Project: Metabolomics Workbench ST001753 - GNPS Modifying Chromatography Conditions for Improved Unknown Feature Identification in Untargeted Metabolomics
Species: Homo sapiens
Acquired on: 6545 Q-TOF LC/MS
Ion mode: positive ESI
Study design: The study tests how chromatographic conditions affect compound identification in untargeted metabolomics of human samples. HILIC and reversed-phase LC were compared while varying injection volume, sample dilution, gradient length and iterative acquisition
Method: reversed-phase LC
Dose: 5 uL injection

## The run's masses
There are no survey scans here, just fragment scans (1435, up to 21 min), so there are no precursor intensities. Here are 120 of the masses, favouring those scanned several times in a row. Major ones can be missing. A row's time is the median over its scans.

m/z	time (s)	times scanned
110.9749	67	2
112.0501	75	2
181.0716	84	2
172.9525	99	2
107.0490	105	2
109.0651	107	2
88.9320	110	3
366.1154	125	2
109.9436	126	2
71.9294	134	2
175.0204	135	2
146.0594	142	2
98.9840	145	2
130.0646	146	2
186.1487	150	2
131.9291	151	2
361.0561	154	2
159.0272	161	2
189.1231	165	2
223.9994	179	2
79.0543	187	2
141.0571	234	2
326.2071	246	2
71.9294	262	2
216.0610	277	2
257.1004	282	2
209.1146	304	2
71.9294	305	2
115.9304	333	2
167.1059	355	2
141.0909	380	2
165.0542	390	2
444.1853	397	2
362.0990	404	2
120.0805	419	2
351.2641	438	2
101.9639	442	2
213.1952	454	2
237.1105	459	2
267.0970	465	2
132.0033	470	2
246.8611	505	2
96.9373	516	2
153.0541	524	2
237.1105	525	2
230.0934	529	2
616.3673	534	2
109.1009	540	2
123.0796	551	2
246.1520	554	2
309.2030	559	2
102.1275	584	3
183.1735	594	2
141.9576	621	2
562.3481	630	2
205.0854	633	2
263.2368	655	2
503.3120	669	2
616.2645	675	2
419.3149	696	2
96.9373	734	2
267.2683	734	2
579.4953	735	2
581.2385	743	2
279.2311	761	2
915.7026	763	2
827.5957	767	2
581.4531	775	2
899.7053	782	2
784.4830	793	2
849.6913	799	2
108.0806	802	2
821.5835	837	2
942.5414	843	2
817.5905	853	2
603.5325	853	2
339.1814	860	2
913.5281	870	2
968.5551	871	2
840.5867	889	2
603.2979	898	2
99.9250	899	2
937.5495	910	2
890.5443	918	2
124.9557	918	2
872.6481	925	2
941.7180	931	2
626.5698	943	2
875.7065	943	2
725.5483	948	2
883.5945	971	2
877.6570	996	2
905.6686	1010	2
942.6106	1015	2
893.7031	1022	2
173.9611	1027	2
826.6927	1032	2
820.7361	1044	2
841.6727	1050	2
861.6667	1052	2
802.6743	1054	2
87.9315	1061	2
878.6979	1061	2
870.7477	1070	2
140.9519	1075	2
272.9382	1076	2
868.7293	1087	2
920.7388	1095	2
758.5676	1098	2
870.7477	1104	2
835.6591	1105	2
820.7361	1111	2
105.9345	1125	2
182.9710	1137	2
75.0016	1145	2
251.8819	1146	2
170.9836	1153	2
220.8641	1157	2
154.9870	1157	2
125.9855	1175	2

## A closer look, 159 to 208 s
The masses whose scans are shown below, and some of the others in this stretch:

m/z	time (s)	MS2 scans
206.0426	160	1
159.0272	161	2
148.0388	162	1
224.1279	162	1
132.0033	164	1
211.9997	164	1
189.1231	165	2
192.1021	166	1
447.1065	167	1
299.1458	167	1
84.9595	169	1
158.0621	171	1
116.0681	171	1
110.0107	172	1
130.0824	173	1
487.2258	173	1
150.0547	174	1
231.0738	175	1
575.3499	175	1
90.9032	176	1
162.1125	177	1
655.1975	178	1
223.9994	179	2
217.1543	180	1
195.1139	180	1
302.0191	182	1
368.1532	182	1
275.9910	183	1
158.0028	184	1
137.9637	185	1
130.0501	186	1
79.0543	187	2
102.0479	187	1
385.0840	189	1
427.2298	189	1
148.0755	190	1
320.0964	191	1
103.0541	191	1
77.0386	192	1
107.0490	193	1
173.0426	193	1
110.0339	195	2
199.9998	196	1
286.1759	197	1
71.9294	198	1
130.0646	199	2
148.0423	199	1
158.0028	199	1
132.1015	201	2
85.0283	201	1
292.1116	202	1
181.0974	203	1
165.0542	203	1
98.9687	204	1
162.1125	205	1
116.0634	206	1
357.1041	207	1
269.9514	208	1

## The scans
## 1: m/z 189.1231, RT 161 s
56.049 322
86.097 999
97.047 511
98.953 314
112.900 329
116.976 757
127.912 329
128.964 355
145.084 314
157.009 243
Likely formula C8H16N2O3 ([M+H]+, ion C8H17N2O3+). Some main peaks are unassigned, so the spectrum may be mixed.

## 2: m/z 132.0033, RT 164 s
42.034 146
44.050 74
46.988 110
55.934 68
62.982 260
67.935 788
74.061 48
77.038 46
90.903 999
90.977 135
Reads as inorganic or metal-containing ion. (p = 0.80)

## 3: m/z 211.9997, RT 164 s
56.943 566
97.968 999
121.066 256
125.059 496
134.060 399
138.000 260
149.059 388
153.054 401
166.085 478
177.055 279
Precursor loses C2H2O3 to 138.000.

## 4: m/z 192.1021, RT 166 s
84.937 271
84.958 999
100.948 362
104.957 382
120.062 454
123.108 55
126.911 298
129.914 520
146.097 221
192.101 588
Precursor loses CH2O2 to 146.097. By mass alone: 146.097 C10H12N+.

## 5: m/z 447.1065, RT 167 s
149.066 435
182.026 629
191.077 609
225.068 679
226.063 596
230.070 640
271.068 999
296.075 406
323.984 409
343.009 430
No annotation.

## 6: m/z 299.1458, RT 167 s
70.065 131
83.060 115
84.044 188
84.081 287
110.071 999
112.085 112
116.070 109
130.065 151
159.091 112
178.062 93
By mass alone: 130.065 C9H8N+, 116.070 C5H10NO2+, 84.081 C5H10N+, 84.044 C4H6NO+, 83.060 C4H7N2+, 70.065 C4H8N+.

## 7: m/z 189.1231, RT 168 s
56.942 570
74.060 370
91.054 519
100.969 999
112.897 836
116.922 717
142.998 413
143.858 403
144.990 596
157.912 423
Ion formula probably C8H17N2O3+. This scan alone may not settle the call. Some main peaks are unassigned, so the spectrum may be mixed.

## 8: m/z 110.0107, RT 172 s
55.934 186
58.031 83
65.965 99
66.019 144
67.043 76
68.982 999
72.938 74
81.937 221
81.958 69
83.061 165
No annotation.

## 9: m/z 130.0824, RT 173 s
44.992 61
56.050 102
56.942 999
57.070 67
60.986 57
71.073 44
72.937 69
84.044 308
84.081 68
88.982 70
By mass alone: 84.044 C4H6NO+, 57.070 C4H9+.

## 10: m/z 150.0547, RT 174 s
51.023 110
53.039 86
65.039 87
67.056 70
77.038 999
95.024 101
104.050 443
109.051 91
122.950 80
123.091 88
Likely formula C8H7NO2 ([M+H]+, ion C8H8NO2+). (p = 0.92).
Ranked candidates for C8H7NO2 [M+H]+: 2H-1,4-Benzoxazin-3(4H)-one, O=C1COc2ccccc2N1 0.17; not listed 0.83
Fragment ions: 104.050: C7H6N+; 77.038: C6H5+; 65.039: C5H5+; 53.039: C4H5+; 51.023: C4H3+

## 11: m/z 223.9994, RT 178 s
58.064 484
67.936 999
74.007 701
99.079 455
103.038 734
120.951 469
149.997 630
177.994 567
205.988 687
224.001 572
Precursor loses H2O to 205.988, CH2O2 to 177.994.

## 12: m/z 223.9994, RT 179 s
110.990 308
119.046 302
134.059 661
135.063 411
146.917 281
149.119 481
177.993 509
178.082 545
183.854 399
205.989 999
Likely formula C7H4F3NO2S ([M+H]+, ion C7H5F3NO2S+). Some main peaks are unassigned, so the spectrum may be mixed.

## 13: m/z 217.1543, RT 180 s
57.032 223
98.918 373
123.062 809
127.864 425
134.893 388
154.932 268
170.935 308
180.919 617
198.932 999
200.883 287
Unassigned.

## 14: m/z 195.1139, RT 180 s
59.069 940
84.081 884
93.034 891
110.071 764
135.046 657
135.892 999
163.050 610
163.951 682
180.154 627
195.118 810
By mass alone: 93.034 C6H5O+, 84.081 C5H10N+.

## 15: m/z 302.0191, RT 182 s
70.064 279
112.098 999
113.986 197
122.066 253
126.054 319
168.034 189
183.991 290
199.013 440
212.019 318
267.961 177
By mass alone: 70.064 C4H8N+.

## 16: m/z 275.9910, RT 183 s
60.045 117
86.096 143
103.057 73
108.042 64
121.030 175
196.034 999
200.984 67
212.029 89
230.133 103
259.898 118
Precursor loses SO3 to 196.034. By mass alone: 60.045 C2H6NO+.

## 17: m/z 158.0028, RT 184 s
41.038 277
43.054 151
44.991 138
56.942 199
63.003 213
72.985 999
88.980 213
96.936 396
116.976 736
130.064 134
Not annotated.

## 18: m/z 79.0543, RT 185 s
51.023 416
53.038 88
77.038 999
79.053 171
Ion formula probably C6H7+.

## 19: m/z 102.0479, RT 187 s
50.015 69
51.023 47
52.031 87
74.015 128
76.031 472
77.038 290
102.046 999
Ion formula probably C4H9NP+. (p = 0.70).
Fragment ions: 102.046: C4H9NP+ precursor; 76.031: C2H7NP+; 74.015: C2H5NP+

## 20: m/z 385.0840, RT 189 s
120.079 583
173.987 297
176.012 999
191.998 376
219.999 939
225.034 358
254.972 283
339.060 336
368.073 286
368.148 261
Formula candidates: C17H16F3N2O3S+ 0.26.

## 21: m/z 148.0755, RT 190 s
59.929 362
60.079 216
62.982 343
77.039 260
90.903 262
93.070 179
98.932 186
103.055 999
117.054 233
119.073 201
Likely formula C9H9NO ([M+H]+, ion C9H10NO+).

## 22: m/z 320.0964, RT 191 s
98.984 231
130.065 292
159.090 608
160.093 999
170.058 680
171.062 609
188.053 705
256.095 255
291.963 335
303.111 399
Precursor loses C5H8O4 to 188.053. By mass alone: 130.065 C9H8N+.

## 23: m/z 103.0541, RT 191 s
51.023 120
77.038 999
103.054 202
Ion formula C8H7+; adduct and structure open. (p = 0.99).
Fragment ions: 103.054: C8H7+ precursor; 77.038: C6H5+; 51.023: C4H3+

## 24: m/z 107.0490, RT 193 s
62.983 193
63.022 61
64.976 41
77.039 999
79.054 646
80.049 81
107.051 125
Ion formula C7H7O+; adduct and structure open. (p = 1.00).
Fragment ions: 79.054: C6H7+; 77.039: C6H5+; 63.022: C5H3+

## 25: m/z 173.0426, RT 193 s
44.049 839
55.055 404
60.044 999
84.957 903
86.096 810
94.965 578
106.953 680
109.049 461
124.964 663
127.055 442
By mass alone: 127.055 C10H7+, 109.049 C3H9O4+.

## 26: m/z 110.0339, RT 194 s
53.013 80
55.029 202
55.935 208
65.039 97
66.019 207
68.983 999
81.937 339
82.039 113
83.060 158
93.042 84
Precursor loses CO to 82.039. By mass alone: 55.029 C2H3N2+, 53.013 C2HN2+.

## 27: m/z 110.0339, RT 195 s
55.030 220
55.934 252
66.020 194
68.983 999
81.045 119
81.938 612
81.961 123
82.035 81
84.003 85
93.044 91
By mass alone: 55.030 C2H3N2+.

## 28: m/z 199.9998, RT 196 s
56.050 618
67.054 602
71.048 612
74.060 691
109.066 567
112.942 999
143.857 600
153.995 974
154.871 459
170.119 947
Precursor loses CH2O2 to 153.995.

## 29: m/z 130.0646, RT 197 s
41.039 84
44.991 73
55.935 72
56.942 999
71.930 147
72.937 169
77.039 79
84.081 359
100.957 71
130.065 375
By mass alone: 77.039 C6H5+, 41.039 C3H5+.

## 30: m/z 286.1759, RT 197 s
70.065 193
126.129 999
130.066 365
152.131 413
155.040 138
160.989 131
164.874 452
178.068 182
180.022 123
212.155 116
By mass alone: 126.129 C8H16N+, 70.065 C4H8N+.

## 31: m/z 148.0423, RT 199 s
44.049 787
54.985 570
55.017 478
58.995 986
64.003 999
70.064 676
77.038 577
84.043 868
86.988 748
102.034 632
Ion formula probably C5H10NO2S+.

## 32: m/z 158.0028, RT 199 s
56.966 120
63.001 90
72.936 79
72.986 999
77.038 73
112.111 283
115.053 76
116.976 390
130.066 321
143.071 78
No confident match or formula.

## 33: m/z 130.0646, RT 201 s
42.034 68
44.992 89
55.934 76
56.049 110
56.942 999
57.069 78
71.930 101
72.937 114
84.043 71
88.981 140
By mass alone: 42.034 C2H4N+.

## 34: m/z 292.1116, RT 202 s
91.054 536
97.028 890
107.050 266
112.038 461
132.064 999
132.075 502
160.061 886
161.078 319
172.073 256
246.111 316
By mass alone: 107.050 C7H7O+, 91.054 C7H7+.

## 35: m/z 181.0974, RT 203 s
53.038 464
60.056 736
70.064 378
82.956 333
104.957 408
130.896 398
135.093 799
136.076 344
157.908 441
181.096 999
Ion formula probably C9H13N2O2+.

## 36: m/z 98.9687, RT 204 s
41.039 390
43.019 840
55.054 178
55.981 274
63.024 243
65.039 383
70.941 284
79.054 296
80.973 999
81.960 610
No annotation.

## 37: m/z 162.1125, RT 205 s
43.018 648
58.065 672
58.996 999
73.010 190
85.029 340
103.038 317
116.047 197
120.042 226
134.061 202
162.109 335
Ion formula C7H16NO3+; adduct and structure open. (p = 0.99).
Fragment ions: 103.038: C4H7O3+; 85.029: C4H5O2+; 58.065: C3H8N+; 43.018: C2H3O+

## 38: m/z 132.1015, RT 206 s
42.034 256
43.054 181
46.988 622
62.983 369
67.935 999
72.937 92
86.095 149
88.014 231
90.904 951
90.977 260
Ion formula probably C6H14NO2+. The call may need more than this one scan. Some main peaks are unassigned, so the spectrum may be mixed.

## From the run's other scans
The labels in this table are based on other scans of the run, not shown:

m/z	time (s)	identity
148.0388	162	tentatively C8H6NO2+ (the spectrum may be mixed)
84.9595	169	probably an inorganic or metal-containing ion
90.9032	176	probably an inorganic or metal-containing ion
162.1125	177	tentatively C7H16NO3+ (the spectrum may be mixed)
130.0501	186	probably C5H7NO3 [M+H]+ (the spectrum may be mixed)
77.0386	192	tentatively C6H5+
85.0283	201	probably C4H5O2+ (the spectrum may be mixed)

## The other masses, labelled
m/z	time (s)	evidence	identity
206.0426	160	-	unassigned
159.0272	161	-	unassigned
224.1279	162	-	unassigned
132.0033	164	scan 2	probably an inorganic or metal-containing ion
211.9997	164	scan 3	unassigned
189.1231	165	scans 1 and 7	probably C8H16N2O3 [M+H]+ (the spectrum may be mixed)
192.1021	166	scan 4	unassigned
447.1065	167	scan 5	unassigned
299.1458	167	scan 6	unassigned
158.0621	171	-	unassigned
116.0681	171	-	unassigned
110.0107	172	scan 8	unassigned
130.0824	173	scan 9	unassigned
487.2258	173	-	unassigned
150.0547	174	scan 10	probably C8H7NO2 [M+H]+
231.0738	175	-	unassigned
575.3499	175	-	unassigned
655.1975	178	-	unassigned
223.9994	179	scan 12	probably C7H4F3NO2S [M+H]+ (the spectrum may be mixed)
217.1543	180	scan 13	unassigned
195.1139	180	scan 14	unassigned
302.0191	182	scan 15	unassigned
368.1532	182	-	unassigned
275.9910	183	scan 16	unassigned
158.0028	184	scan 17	unassigned
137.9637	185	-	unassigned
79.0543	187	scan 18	tentatively C6H7+
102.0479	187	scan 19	tentatively C4H9NP+
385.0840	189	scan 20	unassigned
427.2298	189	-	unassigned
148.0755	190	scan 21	probably C9H9NO [M+H]+
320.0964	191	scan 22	unassigned
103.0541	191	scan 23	C8H7+
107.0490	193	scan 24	C7H7O+
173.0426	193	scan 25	unassigned
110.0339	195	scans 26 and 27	unassigned
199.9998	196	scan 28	unassigned
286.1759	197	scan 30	unassigned
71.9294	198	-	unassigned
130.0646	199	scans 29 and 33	unassigned
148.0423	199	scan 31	tentatively C5H10NO2S+
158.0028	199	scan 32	unassigned
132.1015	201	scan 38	tentatively C6H14NO2+ (the spectrum may be mixed)
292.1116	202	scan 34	unassigned
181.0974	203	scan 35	tentatively C9H13N2O2+
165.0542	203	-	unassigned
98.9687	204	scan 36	unassigned
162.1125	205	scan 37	C7H16NO3+
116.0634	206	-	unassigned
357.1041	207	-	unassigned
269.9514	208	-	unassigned